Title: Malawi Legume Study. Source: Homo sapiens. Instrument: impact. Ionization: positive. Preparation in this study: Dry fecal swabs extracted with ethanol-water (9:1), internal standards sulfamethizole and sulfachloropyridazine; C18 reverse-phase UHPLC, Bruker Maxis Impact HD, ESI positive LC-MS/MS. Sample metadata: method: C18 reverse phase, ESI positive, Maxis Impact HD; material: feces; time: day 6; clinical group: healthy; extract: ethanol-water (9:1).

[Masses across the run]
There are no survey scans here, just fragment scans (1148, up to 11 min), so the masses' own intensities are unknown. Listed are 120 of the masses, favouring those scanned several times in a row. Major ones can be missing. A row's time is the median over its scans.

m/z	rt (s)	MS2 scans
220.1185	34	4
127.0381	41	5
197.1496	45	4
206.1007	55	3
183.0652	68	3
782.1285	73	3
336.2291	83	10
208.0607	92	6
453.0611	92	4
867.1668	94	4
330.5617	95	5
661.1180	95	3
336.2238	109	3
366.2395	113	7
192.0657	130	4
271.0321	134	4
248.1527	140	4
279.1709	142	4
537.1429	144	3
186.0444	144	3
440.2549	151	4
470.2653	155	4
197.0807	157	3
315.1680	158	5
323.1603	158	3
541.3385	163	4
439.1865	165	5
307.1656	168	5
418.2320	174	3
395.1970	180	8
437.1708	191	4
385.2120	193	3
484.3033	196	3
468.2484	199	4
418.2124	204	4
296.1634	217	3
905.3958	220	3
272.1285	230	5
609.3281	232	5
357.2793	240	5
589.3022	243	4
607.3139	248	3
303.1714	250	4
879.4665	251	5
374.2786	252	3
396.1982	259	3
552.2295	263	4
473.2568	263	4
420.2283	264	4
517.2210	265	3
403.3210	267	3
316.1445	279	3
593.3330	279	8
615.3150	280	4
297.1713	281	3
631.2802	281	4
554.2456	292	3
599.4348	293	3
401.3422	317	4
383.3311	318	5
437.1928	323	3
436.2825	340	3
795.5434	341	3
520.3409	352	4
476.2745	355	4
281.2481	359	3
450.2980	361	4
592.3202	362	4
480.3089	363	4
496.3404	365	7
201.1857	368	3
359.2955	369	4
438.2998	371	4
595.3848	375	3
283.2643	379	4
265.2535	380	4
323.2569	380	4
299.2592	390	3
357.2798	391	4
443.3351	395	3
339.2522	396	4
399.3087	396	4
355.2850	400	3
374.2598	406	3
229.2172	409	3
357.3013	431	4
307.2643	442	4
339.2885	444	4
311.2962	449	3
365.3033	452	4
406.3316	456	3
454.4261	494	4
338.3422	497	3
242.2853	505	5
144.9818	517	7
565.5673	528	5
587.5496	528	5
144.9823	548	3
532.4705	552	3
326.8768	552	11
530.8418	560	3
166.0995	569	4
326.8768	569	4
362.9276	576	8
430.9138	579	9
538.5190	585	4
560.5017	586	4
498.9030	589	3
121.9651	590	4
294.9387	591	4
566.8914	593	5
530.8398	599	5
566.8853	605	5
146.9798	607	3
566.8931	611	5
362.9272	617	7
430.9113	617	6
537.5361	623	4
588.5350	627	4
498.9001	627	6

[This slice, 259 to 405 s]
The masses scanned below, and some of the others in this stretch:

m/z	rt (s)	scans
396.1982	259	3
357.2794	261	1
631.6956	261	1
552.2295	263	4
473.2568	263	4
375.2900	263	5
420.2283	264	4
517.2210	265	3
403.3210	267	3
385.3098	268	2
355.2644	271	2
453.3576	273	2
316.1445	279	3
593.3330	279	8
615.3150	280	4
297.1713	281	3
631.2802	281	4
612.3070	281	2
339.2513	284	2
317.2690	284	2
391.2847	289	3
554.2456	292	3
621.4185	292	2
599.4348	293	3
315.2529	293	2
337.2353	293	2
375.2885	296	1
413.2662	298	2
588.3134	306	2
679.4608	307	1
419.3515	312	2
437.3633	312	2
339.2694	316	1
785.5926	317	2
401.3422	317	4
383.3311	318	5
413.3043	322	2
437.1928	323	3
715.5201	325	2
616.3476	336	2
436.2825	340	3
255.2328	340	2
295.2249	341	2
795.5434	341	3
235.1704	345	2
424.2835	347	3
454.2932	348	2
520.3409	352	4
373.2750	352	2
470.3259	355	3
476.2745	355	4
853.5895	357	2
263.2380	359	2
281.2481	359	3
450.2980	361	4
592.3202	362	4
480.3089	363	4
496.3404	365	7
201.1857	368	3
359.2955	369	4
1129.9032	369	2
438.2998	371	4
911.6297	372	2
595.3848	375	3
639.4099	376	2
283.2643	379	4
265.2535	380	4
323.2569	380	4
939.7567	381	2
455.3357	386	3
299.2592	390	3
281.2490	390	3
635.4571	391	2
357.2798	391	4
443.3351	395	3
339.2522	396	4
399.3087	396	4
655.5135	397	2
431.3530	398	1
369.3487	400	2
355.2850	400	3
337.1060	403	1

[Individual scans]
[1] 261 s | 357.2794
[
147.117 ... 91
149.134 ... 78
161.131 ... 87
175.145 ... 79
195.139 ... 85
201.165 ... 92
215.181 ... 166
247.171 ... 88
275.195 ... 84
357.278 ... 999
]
Composition C24H37O2+; not identified further.

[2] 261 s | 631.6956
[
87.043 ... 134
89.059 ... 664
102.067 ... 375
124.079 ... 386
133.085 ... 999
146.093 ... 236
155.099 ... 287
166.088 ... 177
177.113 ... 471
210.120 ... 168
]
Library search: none. Formula: undetermined. Low-mass fragments fit 89.059 C4H9O2+, 87.043 C4H7O2+. Often a marker: 89.059 (polyethylene glycol unit); isomers are possible.

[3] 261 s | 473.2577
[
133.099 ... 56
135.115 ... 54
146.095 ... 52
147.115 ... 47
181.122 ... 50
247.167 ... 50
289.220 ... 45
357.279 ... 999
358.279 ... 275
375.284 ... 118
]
Composition C24H41O7S+; not identified further. A better scan would help confirm this.

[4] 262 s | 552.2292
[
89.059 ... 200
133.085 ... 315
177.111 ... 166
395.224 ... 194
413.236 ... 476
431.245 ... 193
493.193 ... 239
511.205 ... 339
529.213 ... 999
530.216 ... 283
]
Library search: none. Formula: undetermined. Low-mass fragments fit 89.059 C4H9O2+. Often a marker: 89.059 (polyethylene glycol unit); isomers are possible.

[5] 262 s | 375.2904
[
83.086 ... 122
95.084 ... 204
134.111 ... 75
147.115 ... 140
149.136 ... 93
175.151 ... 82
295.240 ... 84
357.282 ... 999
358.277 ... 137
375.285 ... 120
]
Composition C24H39O3+; not identified further. A better scan would help confirm this.

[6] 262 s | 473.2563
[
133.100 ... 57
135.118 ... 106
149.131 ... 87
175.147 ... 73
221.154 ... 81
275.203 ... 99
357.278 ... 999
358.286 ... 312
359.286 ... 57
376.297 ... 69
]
Composition C24H41O7S+; not identified further. Some main peaks are unassigned, so the spectrum may be mixed.

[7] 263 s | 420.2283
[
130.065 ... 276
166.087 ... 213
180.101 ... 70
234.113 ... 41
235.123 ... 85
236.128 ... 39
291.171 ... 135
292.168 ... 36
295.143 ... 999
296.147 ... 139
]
Tentative composition C25H30N3O3+. Confidence 0.61.
Fragment ions: 130.065: C9H8N+; 166.087: C9H12NO2+; 180.101: C10H14NO2+; 234.113: C13H16NO3+; 235.123: C16H15N2+; 291.171: C16H23N2O3+; 295.143: C18H19N2O2+

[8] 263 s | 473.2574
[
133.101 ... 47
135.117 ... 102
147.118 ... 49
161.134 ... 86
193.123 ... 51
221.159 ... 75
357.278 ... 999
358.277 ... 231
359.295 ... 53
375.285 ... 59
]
Composition C24H41O7S+; not identified further. Some main peaks are unassigned, so the spectrum may be mixed.

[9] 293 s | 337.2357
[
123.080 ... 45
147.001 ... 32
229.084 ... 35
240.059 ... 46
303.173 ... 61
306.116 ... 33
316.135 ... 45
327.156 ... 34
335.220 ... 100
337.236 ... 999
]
Tentative composition C18H34NaO4+.

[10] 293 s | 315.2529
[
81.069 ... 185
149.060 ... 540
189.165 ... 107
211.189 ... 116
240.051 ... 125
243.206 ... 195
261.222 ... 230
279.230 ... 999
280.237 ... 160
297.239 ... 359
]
Likely formula C18H34O4 ([M+H]+, ion C18H35O4+).

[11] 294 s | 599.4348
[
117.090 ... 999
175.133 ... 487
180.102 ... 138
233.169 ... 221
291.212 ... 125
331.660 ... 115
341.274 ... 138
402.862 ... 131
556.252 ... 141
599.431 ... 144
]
Tentative composition C30H63O11+.

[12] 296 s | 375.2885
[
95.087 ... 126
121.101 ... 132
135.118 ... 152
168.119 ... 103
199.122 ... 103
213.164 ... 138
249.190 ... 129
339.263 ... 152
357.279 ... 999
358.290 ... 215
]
Composition C24H39O3+; not identified further.

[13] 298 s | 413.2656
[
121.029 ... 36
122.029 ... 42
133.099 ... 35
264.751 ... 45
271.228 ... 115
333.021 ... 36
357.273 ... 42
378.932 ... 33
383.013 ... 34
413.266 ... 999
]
Tentative composition C24H38NaO4+. A better scan would help confirm this.

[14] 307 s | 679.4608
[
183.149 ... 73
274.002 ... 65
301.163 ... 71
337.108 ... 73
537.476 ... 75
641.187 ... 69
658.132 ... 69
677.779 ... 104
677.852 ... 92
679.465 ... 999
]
Tentative composition C33H68NaO12+. This ion alone may not settle the call.

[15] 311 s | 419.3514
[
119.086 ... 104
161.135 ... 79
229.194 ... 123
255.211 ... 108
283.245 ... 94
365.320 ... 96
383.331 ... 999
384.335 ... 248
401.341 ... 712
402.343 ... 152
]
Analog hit: 5beta-Bufol | CC(CCCC(C)(O)CO)C1CCC2C3C(O)CC4CC(O)CCC4(C)C3CC(O)C12C | [M+H-2H2O]+ | delta +2.0157 | +H2. Ion formula C27H47O3+. The formula is firmer than the structure.
Fragment ions: 119.086: C9H11+; 229.194: C17H25+; 365.320: C27H41+; 383.331: C27H43O+; 401.341: C27H45O2+

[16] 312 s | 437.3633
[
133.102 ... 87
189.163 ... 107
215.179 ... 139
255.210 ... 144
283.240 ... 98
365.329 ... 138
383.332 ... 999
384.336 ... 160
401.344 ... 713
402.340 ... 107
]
Likely formula C27H48O4 ([M+H]+, ion C27H49O4+). A better scan would help confirm this. Confidence 0.92.
Fragment ions: 133.102: C10H13+; 189.163: C14H21+; 215.179: C16H23+; 383.332: C27H43O+; 401.344: C27H45O2+

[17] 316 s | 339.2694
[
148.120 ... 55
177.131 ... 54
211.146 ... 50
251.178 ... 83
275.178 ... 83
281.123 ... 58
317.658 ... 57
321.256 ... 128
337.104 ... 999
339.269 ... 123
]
Tentative composition C24H35O+. A better scan would help confirm this. Some main peaks are unassigned, so the spectrum may be mixed.

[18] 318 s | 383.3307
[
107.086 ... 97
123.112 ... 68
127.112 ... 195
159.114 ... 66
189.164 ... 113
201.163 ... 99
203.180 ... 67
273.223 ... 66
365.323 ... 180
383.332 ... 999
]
Composition C27H43O+; not identified further. Confidence 1.00. Class: Steroids and steroid derivatives.
Fragment ions: 107.086: C8H11+; 127.112: C8H15O+; 189.164: C14H21+; 201.163: C15H21+; 203.180: C15H23+; 273.223: C19H29O+; 365.323: C27H41+; 383.332: precursor

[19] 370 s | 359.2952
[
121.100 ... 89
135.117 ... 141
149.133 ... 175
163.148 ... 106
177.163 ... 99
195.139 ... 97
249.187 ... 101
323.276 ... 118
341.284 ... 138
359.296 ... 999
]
Composition C24H39O2+; not identified further. Confidence 1.00.
Fragment ions: 121.100: C9H13+; 135.117: C10H15+; 149.133: C11H17+; 163.148: C12H19+; 177.163: C13H21+; 195.139: C12H19O2+; 323.276: C24H35+; 341.284: C24H37O+; 359.296: precursor

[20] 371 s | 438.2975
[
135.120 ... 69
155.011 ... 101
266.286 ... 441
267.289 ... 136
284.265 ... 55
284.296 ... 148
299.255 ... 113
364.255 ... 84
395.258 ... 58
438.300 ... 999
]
Composition C21H45NO6P+; not identified further. Confidence 0.95.
Fragment ions: 155.011: C3H8O5P+; 266.286: C18H36N+; 284.296: C18H38NO+; 395.258: C19H40O6P+; 438.300: precursor

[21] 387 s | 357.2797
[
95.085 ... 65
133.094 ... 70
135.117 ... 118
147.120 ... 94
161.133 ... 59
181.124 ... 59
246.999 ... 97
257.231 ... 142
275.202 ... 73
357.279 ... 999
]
Tentative composition C24H37O2+.

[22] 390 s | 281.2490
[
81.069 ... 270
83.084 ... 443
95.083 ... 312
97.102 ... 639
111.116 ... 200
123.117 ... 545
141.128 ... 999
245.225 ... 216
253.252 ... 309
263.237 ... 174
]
Composition C18H33O2+; not identified further. A better scan would help confirm this. Confidence 0.97.
Fragment ions: 81.069: C6H9+; 97.102: C7H13+; 111.116: C8H15+; 123.117: C9H15+; 141.128: C9H17O+; 245.225: C18H29+; 253.252: C17H33O+; 263.237: C18H31O+

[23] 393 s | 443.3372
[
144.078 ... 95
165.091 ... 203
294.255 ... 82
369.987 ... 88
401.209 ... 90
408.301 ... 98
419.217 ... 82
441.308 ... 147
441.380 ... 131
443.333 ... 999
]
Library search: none. Formula: undetermined. Precursor loses H2O + NH3 to 408.301.

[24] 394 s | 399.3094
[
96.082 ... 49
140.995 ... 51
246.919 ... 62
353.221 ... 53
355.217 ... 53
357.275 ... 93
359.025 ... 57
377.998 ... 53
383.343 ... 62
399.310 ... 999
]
Composition C21H44NaO5+; not identified further. This ion alone may not settle the call.

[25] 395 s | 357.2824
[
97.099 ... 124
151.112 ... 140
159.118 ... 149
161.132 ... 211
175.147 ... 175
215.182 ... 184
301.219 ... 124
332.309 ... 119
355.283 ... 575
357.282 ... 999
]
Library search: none. Formula: undetermined. Precursor loses C4H8 to 301.219. Low-mass fragments fit 159.118 C12H15+.

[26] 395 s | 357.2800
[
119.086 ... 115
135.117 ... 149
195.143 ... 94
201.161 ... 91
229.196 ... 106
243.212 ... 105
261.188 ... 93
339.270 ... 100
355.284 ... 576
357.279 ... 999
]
Tentative composition C24H37O2+.

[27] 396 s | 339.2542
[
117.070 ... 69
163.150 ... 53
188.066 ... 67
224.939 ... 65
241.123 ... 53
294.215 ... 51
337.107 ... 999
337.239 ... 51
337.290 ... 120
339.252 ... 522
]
Tentative composition C20H35O4+. A better scan would help confirm this. Some main peaks are unassigned, so the spectrum may be mixed.

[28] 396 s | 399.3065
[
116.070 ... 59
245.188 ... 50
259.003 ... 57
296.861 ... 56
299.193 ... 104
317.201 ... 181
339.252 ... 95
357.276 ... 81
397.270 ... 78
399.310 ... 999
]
Tentative composition C21H44NaO5+. This ion alone may not settle the call.

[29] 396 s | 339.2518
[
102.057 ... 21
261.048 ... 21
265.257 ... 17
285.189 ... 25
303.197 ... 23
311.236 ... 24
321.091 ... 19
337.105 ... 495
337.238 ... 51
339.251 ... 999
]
Tentative composition C20H35O4+. A better scan would help confirm this.

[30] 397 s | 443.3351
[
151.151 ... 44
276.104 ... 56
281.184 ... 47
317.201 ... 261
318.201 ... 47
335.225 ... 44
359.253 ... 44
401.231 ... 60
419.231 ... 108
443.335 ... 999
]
Composition C23H48NaO6+; not identified further. This ion alone may not settle the call.

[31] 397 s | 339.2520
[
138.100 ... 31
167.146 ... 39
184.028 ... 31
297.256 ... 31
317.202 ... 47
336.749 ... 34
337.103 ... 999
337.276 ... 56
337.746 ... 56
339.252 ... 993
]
Tentative composition C20H35O4+. A better scan would help confirm this.

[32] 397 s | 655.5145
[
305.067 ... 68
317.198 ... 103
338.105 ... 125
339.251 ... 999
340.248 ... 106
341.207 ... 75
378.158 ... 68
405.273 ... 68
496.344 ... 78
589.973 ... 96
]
Tentative composition C36H72NaO8+. A better scan would help confirm this. Confidence 0.85.
Fragment ions: 317.198: C16H29O6+

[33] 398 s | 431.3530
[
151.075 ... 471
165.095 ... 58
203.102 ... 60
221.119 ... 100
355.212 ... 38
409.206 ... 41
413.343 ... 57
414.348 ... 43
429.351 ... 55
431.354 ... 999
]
Composition C28H47O3+; not identified further. Confidence 0.94.
Fragment ions: 151.075: C9H11O2+; 221.119: C13H17O3+; 413.343: C28H45O2+; 431.354: precursor

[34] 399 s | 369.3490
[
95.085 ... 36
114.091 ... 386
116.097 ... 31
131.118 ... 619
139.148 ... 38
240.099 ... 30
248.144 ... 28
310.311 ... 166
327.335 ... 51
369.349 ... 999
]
[M+H]+ of C22H44N2O2; a weak lead is CCCCCCCCCCCCCCCC(=O)NCCCCNC(C)=O or something close to it. The candidate was generated in silico. Confidence 0.75. Class: Carboximidic acids and derivatives.
Fragment ions: 95.085: C7H11+; 114.091: C6H12NO+; 131.118: C6H15N2O+; 139.148: C10H19+; 310.311: C20H40NO+; 327.335: C20H43N2O+; 369.349: precursor

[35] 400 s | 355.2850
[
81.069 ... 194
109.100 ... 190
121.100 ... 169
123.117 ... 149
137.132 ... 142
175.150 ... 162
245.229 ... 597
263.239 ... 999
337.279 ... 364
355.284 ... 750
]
Composition C21H39O4+; not identified further. A better scan would help confirm this.

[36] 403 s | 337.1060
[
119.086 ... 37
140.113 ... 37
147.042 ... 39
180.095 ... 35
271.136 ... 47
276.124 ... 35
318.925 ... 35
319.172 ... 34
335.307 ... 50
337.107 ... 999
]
Composition C18H18NaO5+; not identified further. This ion alone may not settle the call.

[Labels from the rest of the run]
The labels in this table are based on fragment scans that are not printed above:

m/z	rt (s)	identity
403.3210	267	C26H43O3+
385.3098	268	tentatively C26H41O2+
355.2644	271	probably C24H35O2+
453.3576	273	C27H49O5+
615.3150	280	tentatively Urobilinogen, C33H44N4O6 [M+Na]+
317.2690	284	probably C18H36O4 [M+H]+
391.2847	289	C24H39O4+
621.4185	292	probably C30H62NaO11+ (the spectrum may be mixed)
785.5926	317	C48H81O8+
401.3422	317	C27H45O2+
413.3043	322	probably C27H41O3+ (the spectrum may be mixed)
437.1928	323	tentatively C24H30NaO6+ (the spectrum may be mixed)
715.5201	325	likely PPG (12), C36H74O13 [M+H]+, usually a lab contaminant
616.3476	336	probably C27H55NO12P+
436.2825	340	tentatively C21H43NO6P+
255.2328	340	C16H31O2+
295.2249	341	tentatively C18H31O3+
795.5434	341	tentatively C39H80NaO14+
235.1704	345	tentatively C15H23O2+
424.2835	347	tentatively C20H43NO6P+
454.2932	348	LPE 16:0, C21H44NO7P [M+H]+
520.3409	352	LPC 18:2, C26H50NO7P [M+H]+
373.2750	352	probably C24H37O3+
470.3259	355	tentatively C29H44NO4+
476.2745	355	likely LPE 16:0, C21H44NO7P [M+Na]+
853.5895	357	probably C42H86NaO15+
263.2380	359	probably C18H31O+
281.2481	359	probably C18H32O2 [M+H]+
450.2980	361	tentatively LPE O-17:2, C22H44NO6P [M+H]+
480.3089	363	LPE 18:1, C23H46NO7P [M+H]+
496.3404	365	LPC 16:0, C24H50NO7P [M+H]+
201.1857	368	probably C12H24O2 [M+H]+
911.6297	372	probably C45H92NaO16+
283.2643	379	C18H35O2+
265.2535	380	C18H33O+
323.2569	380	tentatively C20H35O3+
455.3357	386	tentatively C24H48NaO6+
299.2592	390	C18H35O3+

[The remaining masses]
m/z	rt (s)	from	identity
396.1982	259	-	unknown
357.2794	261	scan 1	probably C24H37O2+
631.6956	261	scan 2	unknown
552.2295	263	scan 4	unknown
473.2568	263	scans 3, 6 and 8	probably C24H41O7S+
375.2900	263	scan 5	probably C24H39O3+
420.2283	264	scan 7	tentatively C25H30N3O3+
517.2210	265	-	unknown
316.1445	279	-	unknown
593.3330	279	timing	probably [M+H]+ of the molecule that gives 615.3150 (tentatively Urobilinogen)
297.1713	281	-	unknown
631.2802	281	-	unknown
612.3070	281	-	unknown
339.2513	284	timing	probably [M+Na]+ of the molecule that gives 317.2690 (C18H36O4)
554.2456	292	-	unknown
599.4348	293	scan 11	tentatively C30H63O11+
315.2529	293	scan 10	probably C18H34O4 [M+H]+
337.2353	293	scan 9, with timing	probably [M+Na]+ of the molecule that gives 315.2529 (C18H34O4)
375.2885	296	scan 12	probably C24H39O3+
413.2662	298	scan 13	tentatively C24H38NaO4+
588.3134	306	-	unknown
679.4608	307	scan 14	tentatively C33H68NaO12+
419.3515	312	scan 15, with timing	probably [M+H-H2O]+ of the molecule that gives 437.3633 (C27H48O4)
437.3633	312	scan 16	probably C27H48O4 [M+H]+
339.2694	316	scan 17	tentatively C24H35O+ (the spectrum may be mixed)
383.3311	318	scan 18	C27H43O+
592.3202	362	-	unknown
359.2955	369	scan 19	C24H39O2+
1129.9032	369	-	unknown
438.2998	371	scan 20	C21H45NO6P+
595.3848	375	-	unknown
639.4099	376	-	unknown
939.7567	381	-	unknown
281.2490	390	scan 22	probably C18H33O2+
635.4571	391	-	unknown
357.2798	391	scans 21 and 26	tentatively C24H37O2+
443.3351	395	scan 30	probably C23H48NaO6+
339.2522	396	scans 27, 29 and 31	tentatively C20H35O4+ (the spectrum may be mixed)
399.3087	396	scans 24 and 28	probably C21H44NaO5+
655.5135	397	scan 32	tentatively C36H72NaO8+
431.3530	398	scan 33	C28H47O3+
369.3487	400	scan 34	tentatively CCCCCCCCCCCCCCCC(=O)NCCCCNC(C)=O or an isomer, C22H44N2O2 [M+H]+
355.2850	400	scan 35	probably C21H39O4+
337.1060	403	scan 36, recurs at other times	probably C18H18NaO5+ (perhaps background, or a peak's tail)

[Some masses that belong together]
- At 280 s, 2 masses probably come from one molecule, tentatively Urobilinogen (C33H44N4O6): 615.3150 [M+Na]+ and 593.3330 [M+H]+.
- At 284 s, 2 masses probably come from one molecule, C18H36O4: 317.2690 [M+H]+ and 339.2513 [M+Na]+.
- At 293 s, 2 masses probably come from one molecule, C18H34O4: 315.2529 [M+H]+ and 337.2353 [M+Na]+.
- At 312 s, 2 masses probably come from one molecule, C27H48O4: 437.3633 [M+H]+ and 419.3515 [M+H-H2O]+.